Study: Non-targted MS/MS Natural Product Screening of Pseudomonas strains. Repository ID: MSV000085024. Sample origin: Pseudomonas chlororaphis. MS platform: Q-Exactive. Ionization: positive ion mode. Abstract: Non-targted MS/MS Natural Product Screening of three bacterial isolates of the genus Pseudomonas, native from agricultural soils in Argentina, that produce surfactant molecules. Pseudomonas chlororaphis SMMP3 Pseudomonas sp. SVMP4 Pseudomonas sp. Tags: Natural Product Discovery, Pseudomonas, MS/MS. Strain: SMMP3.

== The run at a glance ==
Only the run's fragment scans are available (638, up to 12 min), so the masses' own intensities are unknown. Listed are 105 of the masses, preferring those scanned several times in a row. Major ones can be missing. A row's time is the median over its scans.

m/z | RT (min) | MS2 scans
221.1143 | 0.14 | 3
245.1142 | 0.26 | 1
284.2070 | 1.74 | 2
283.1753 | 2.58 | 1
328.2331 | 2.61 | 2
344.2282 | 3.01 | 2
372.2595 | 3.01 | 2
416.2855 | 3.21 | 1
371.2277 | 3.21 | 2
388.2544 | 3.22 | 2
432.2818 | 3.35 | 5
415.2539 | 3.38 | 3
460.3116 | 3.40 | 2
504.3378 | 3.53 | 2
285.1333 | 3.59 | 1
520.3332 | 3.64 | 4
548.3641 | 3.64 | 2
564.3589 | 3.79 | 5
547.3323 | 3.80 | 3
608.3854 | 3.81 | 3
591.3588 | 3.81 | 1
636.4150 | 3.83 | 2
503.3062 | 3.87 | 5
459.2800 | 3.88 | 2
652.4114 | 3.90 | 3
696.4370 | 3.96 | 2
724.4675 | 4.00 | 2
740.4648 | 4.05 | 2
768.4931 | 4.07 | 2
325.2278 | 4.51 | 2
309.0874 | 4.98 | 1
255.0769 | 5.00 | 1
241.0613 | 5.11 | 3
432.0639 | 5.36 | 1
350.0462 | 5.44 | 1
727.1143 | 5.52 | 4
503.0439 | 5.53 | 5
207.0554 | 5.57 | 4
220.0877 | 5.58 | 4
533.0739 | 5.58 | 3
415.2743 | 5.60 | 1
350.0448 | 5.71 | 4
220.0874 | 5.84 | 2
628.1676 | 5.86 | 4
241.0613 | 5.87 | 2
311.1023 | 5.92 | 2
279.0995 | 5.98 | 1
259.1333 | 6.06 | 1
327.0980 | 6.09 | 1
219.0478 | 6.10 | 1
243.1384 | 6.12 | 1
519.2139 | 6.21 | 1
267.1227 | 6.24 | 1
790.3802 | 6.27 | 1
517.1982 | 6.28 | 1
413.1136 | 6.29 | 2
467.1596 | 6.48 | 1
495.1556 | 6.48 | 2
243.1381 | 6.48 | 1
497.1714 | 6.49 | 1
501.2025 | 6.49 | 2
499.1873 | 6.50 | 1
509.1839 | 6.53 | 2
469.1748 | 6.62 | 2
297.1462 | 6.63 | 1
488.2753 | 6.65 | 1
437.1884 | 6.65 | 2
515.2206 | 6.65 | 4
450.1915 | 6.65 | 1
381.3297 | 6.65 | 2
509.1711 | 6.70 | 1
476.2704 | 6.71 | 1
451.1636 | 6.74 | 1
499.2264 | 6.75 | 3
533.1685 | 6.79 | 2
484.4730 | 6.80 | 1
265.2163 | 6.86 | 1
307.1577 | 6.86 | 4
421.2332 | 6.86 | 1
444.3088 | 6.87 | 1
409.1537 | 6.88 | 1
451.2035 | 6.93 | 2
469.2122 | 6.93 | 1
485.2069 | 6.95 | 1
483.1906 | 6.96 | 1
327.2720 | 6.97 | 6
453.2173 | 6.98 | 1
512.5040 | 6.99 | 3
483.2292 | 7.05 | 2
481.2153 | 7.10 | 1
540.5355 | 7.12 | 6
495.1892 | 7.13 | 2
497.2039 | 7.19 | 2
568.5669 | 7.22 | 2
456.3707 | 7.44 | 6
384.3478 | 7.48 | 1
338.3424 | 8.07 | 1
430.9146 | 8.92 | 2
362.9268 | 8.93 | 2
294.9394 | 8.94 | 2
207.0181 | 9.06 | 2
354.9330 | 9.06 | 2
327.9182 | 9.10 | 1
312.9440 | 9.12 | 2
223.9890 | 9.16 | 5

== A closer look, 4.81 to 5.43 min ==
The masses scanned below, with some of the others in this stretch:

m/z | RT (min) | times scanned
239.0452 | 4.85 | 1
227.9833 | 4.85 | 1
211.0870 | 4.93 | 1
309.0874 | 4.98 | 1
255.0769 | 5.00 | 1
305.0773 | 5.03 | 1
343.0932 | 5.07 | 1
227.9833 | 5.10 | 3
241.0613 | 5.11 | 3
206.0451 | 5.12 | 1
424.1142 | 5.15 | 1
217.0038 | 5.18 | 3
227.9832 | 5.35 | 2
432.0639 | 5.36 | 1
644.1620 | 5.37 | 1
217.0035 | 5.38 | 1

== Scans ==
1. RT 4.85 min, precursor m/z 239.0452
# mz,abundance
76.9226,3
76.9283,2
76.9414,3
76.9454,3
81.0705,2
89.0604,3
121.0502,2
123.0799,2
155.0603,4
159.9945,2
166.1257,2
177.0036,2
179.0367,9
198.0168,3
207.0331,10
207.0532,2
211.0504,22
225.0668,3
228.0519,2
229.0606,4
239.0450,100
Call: Ion formula probably C13H7N2O3+.

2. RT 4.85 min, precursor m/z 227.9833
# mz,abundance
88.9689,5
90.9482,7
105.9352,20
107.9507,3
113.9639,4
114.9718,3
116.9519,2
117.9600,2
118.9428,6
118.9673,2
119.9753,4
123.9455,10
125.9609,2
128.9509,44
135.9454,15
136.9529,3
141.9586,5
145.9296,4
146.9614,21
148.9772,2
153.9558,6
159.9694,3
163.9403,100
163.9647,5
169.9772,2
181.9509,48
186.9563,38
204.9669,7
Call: Likely inorganic or metal-containing ion.

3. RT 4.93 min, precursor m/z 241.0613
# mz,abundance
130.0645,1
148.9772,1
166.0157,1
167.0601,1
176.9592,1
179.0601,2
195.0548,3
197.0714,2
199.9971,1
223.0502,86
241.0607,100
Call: Ion C13H9N2O3+, likely [M+H]+ of C13H8N2O3; structure open. Likely class: Diazanaphthalenes.
Ranked candidates for C13H8N2O3 [M+H]+:
2-Hydroxyphenanzine-1-Carboxylic acid, O=C(O)c1c2[nH]c3ccccc3nc-2ccc1=O (14%)
6-hydroxyphenazine-1-carboxylic acid, O=C(O)c1cccc2nc3c(O)cccc3nc12 (13%)
1,4-DPCA, O=C(O)c1c[nH]c2c(ccc3cccnc32)c1=O (8%)
other (65%)
Peak formulas, by exact mass:
223.0502: C13H7N2O2+ (loss of H2O)
241.0607: C13H9N2O3+ (precursor)

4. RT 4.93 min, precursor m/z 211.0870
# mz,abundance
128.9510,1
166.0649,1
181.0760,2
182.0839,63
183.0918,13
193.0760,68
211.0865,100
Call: Ion C13H11N2O+, likely [M+H]+ of C13H10N2O; structure open.
Ranked candidates for C13H10N2O [M+H]+:
OC=Cc1nccc2c1[nH]c1ccccc12 (in silico) (7%)
2-(9H-pyrido[3,4-b]indol-4-yl)acetaldehyde, O=CCc1cncc2[nH]c3ccccc3c12 (3%)
other (90%)
Peak formulas, by exact mass:
182.0839: C12H10N2+•
183.0918: C12H11N2+ (loss of CO)
193.0760: C13H9N2+ (loss of H2O)
211.0865: C13H11N2O+ (precursor)

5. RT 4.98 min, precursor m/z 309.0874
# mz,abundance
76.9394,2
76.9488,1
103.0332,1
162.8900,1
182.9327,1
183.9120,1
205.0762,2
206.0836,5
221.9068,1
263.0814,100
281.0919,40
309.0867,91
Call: Likely Flazin, O=C(O)c1cc2c([nH]c3ccccc32)c(-c2ccc(CO)o2)n1 (C17H12N2O4, [M+H]+).
Ranked candidates for C17H12N2O4 [M+H]+:
Flazin, O=C(O)c1cc2c([nH]c3ccccc32)c(-c2ccc(CO)o2)n1 (76%)
other (24%)
Peak formulas, by exact mass:
263.0814: C16H11N2O2+ (loss of CH2O2)
309.0867: C17H13N2O4+ (precursor)

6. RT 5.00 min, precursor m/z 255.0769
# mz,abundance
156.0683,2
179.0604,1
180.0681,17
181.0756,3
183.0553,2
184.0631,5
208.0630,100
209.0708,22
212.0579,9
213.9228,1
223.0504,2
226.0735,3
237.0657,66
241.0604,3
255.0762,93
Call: Ion C14H11N2O3+, likely [M+H]+ of C14H10N2O3; structure open. Likely class: Diazanaphthalenes.
Ranked candidates for C14H10N2O3 [M+H]+:
6-methoxyphenazine-1-carboxylic acid, COc1cccc2nc3c(C(=O)O)cccc3nc12 (17%)
other (83%)
Peak formulas, by exact mass:
180.0681: C12H8N2+•
208.0630: C13H8N2O+•
209.0708: C13H9N2O+ (loss of CH2O2)
237.0657: C14H9N2O2+ (loss of H2O)
255.0762: C14H11N2O3+ (precursor)

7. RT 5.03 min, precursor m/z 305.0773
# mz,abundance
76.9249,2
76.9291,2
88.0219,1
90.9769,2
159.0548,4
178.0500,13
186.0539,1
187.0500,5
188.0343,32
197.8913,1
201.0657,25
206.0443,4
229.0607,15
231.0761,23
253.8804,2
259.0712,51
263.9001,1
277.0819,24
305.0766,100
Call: The ion is C14H13N2O6+.
Peak formulas, by exact mass:
159.0548: C9H7N2O+
178.0500: C9H8NO3+
187.0500: C10H7N2O2+
188.0343: C10H6NO3+
201.0657: C11H9N2O2+
229.0607: C12H9N2O3+ (loss of C2H4O3)
277.0819: C13H13N2O5+ (loss of CO)
305.0766: C14H13N2O6+ (precursor)

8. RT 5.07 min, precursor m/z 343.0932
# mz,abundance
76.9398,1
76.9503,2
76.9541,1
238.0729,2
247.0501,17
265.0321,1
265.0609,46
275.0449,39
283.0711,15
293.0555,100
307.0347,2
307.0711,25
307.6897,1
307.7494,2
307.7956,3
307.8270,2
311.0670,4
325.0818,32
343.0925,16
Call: Candidate ion formulas, none certain: C13H21NaO7P+, score 0.69. If right, neutral C13H21O7P, [M+Na]+. Assuming C13H21NaO7P+: peaks explained: 325.0818 C13H19NaO6P+, 311.0670 C12H17NaO6P+, 283.0711 C11H17NaO5P+, 265.0609 C11H15NaO4P+. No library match.

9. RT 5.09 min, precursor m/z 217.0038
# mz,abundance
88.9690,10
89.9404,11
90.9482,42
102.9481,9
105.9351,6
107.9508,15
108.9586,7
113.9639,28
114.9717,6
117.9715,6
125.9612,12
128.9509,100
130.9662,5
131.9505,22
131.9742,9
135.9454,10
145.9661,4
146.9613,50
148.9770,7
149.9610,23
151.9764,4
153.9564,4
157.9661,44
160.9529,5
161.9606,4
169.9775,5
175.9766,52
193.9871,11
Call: Likely inorganic or metal-containing ion.

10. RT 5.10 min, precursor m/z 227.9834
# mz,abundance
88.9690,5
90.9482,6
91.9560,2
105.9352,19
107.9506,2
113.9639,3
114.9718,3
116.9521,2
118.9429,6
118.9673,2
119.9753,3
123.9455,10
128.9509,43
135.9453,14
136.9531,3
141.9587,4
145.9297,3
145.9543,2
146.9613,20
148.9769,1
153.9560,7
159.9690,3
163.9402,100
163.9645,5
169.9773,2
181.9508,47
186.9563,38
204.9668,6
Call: Likely inorganic or metal-containing ion.

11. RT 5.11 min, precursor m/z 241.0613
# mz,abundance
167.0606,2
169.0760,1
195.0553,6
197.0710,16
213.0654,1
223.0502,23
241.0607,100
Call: Ion C13H9N2O3+, likely [M+H]+ of C13H8N2O3; structure open.
Ranked candidates for C13H8N2O3 [M+H]+:
2-oxo-1H-phenazine-1-carboxylic acid, O=C(O)C1C(=O)C=Cc2nc3ccccc3nc21 (19%)
6-Hydroxy-1-phenazinecarboxylic acid, O=C(O)c1cccc2nc3c(=O)cccc-3[nH]c12 (6%)
other (75%)
Peak formulas, by exact mass:
167.0606: C11H7N2+ (loss of C2H2O3)
195.0553: C12H7N2O+ (loss of CH2O2)
197.0710: C12H9N2O+ (loss of CO2)
223.0502: C13H7N2O2+ (loss of H2O)
241.0607: C13H9N2O3+ (precursor)

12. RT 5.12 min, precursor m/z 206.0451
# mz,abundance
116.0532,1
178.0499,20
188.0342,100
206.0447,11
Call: Ion C10H8NO4+, likely [M+H]+ of C10H7NO4; structure open.
Peak formulas, by exact mass:
178.0499: C9H8NO3+ (loss of CO)
188.0342: C10H6NO3+ (loss of H2O)
206.0447: C10H8NO4+ (precursor)

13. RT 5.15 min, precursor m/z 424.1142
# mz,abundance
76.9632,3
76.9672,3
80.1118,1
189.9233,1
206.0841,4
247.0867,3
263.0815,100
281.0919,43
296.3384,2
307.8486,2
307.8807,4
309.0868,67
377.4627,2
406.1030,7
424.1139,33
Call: Ion C21H18N3O7+, likely [M+H]+ of C21H17N3O7; structure open.

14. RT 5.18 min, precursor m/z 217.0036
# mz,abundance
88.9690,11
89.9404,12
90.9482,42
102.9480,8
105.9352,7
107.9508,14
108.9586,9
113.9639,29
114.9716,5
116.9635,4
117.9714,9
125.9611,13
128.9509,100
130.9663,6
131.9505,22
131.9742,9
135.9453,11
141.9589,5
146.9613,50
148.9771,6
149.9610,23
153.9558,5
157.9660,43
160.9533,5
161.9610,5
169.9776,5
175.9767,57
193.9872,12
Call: Likely inorganic or metal-containing ion.

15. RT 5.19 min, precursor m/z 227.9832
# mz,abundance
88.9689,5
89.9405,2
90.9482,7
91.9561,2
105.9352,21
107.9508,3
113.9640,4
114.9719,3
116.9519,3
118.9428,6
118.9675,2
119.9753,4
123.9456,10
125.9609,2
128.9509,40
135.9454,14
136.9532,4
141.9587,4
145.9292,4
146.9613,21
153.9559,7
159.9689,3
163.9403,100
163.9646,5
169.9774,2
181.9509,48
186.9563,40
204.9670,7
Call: Likely inorganic or metal-containing ion.

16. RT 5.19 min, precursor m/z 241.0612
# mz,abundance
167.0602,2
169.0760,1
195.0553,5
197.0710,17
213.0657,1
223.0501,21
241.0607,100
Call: Ion C13H9N2O3+, likely [M+H]+ of C13H8N2O3; structure open.
Ranked candidates for C13H8N2O3 [M+H]+:
2-oxo-1H-phenazine-1-carboxylic acid, O=C(O)C1C(=O)C=Cc2nc3ccccc3nc21 (19%)
6-Hydroxy-1-phenazinecarboxylic acid, O=C(O)c1cccc2nc3c(=O)cccc-3[nH]c12 (6%)
other (75%)
Peak formulas, by exact mass:
167.0602: C11H7N2+ (loss of C2H2O3)
169.0760: C11H9N2+ (loss of C2O3)
195.0553: C12H7N2O+ (loss of CH2O2)
197.0710: C12H9N2O+ (loss of CO2)
223.0501: C13H7N2O2+ (loss of H2O)
241.0607: C13H9N2O3+ (precursor)

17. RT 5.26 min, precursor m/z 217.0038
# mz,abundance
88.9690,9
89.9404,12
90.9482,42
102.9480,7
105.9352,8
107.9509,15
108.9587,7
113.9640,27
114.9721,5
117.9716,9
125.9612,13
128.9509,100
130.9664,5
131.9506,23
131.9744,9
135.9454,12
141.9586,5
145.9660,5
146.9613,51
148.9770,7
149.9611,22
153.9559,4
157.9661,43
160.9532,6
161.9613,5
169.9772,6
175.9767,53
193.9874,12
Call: Likely inorganic or metal-containing ion.

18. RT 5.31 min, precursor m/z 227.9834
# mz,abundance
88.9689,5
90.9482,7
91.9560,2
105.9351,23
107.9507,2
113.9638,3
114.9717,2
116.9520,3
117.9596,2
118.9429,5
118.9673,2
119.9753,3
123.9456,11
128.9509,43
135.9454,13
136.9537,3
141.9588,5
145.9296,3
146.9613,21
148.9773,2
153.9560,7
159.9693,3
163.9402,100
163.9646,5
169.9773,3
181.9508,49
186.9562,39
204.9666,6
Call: Likely inorganic or metal-containing ion.

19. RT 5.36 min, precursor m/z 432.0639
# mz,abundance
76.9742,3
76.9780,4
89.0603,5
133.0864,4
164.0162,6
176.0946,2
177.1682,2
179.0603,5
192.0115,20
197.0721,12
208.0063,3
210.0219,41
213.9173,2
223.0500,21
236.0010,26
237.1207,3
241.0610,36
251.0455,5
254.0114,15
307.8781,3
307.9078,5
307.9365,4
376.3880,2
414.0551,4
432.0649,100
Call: Mass differences fit H2O to 414.0551. No formula scored well. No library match.

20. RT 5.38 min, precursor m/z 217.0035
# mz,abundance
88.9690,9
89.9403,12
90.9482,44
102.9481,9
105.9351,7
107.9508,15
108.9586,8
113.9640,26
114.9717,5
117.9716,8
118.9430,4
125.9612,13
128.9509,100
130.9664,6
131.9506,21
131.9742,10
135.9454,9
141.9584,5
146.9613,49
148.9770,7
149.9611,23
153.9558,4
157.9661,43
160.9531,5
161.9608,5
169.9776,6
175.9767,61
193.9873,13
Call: Likely inorganic or metal-containing ion.

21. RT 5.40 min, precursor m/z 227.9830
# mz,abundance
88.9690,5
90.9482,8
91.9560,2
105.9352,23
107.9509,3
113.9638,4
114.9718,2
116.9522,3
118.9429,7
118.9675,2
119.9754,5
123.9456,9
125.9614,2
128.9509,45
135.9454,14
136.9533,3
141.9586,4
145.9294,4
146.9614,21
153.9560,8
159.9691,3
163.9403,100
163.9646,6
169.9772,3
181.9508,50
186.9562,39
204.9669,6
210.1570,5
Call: Likely inorganic or metal-containing ion.

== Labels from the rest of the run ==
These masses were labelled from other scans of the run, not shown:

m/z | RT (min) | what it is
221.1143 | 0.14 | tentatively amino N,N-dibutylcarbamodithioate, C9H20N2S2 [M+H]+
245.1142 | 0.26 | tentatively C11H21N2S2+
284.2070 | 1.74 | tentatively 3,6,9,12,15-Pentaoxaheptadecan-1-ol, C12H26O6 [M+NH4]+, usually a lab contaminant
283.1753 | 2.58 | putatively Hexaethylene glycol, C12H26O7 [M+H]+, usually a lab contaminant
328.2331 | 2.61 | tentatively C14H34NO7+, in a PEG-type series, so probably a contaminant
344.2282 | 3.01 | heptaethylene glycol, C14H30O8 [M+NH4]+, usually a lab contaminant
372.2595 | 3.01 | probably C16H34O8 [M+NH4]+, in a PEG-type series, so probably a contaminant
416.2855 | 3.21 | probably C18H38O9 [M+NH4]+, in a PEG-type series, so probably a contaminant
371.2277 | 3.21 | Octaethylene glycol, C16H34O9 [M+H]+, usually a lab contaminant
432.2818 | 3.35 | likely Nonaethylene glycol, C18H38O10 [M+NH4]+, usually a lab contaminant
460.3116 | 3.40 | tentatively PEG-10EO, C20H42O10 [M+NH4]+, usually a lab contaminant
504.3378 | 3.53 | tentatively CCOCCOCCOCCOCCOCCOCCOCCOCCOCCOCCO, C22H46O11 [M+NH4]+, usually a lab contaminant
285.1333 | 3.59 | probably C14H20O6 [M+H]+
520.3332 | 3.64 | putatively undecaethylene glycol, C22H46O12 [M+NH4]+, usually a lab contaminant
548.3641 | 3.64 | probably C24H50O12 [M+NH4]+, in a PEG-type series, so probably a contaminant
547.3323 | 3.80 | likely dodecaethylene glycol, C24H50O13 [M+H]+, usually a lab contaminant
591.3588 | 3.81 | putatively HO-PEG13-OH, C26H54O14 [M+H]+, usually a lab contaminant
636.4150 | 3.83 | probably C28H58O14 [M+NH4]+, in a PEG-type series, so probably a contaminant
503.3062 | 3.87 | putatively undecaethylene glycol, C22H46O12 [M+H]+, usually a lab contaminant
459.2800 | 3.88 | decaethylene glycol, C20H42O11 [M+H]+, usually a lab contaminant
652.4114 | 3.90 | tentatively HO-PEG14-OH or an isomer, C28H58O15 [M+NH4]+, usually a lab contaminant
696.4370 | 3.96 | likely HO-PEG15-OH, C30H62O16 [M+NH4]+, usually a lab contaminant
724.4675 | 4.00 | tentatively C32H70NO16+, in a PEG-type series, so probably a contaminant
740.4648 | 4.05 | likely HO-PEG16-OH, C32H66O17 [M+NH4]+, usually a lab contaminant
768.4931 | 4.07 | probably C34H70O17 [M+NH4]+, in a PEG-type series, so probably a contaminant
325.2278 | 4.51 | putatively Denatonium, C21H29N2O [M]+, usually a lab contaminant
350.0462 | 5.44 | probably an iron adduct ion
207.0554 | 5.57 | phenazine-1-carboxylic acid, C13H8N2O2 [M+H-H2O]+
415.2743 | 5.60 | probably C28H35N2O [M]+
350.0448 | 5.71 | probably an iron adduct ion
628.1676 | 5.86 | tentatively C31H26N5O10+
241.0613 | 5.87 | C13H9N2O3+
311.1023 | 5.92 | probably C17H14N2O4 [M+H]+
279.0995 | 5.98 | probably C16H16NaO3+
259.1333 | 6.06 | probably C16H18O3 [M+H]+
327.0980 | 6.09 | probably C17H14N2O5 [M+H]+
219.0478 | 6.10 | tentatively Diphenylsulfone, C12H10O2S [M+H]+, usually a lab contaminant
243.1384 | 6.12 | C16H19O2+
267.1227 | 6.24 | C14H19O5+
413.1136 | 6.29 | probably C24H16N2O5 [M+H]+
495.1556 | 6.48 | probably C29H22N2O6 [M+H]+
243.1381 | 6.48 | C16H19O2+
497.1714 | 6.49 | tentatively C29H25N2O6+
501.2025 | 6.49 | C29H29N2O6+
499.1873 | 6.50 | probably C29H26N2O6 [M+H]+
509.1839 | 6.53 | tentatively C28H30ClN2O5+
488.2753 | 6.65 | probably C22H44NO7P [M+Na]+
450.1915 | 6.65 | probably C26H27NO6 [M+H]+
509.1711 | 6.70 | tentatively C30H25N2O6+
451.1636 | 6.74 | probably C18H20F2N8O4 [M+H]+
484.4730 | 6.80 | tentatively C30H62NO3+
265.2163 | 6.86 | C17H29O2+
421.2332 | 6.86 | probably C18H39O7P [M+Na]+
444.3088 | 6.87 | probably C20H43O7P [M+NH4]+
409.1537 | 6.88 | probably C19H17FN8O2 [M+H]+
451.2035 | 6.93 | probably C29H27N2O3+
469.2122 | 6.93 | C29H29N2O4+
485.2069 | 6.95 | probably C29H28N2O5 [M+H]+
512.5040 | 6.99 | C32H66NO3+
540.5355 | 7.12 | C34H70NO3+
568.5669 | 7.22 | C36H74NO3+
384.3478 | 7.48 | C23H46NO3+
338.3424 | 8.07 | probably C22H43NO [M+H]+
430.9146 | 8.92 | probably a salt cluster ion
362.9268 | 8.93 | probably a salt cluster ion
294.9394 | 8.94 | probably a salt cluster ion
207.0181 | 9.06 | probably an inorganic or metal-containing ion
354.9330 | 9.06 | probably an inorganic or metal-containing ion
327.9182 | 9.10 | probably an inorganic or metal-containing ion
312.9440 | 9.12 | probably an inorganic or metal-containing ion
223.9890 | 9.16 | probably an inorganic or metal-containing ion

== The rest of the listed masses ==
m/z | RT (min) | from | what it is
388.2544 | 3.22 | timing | probably [M+NH4]+ of the molecule that gives 371.2277 (Octaethylene glycol), usually a lab contaminant
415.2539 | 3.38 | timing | probably [M+H]+ of the molecule that gives 432.2818 (likely Nonaethylene glycol), usually a lab contaminant
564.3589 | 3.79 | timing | probably [M+NH4]+ of the molecule that gives 547.3323 (likely dodecaethylene glycol), usually a lab contaminant
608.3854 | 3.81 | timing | probably [M+NH4]+ of the molecule that gives 591.3588 (putatively HO-PEG13-OH), usually a lab contaminant
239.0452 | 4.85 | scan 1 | tentatively C13H7N2O3+
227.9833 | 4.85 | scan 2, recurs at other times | probably an inorganic or metal-containing ion (perhaps background, or a peak's tail)
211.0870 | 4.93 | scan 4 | probably C13H10N2O [M+H]+
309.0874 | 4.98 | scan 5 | likely Flazin, C17H12N2O4 [M+H]+
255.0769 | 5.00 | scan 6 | probably C14H10N2O3 [M+H]+
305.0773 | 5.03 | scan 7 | C14H13N2O6+
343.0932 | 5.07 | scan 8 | not assigned
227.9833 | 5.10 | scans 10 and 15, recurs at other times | probably an inorganic or metal-containing ion (perhaps background, or a peak's tail)
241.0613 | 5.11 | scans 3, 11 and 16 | probably C13H8N2O3 [M+H]+
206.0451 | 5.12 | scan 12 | probably C10H7NO4 [M+H]+
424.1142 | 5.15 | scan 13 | probably C21H17N3O7 [M+H]+
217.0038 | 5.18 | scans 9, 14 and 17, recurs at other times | probably an inorganic or metal-containing ion (perhaps background, or a peak's tail)
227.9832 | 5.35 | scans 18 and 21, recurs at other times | probably an inorganic or metal-containing ion (perhaps background, or a peak's tail)
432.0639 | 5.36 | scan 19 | not assigned
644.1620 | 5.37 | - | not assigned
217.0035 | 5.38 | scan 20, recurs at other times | probably an inorganic or metal-containing ion (perhaps background, or a peak's tail)
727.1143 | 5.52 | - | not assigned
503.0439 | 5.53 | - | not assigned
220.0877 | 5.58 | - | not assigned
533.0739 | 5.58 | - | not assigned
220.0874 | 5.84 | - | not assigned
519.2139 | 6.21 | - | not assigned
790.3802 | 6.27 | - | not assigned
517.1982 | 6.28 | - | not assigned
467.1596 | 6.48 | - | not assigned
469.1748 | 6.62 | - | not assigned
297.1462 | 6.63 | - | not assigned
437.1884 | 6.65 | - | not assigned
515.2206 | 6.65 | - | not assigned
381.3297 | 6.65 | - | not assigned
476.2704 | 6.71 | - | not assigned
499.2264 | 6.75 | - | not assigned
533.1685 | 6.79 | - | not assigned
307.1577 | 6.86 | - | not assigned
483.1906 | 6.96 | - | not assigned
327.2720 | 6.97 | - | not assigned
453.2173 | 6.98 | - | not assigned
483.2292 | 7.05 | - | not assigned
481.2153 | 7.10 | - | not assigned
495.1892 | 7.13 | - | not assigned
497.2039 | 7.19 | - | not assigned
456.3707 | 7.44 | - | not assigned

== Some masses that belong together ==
- At 3.21 min, 2 masses probably come from one molecule, Octaethylene glycol (C16H34O9), usually a lab contaminant: 371.2277 [M+H]+ and 388.2544 [M+NH4]+.
- At 3.35 min, 2 masses probably come from one molecule, likely Nonaethylene glycol (C18H38O10), usually a lab contaminant: 432.2818 [M+NH4]+ and 415.2539 [M+H]+.
- At 3.80 min, 2 masses probably come from one molecule, likely dodecaethylene glycol (C24H50O13), usually a lab contaminant: 547.3323 [M+H]+ and 564.3589 [M+NH4]+.
- At 3.81 min, 2 masses probably come from one molecule, putatively HO-PEG13-OH (C26H54O14), usually a lab contaminant: 591.3588 [M+H]+ and 608.3854 [M+NH4]+.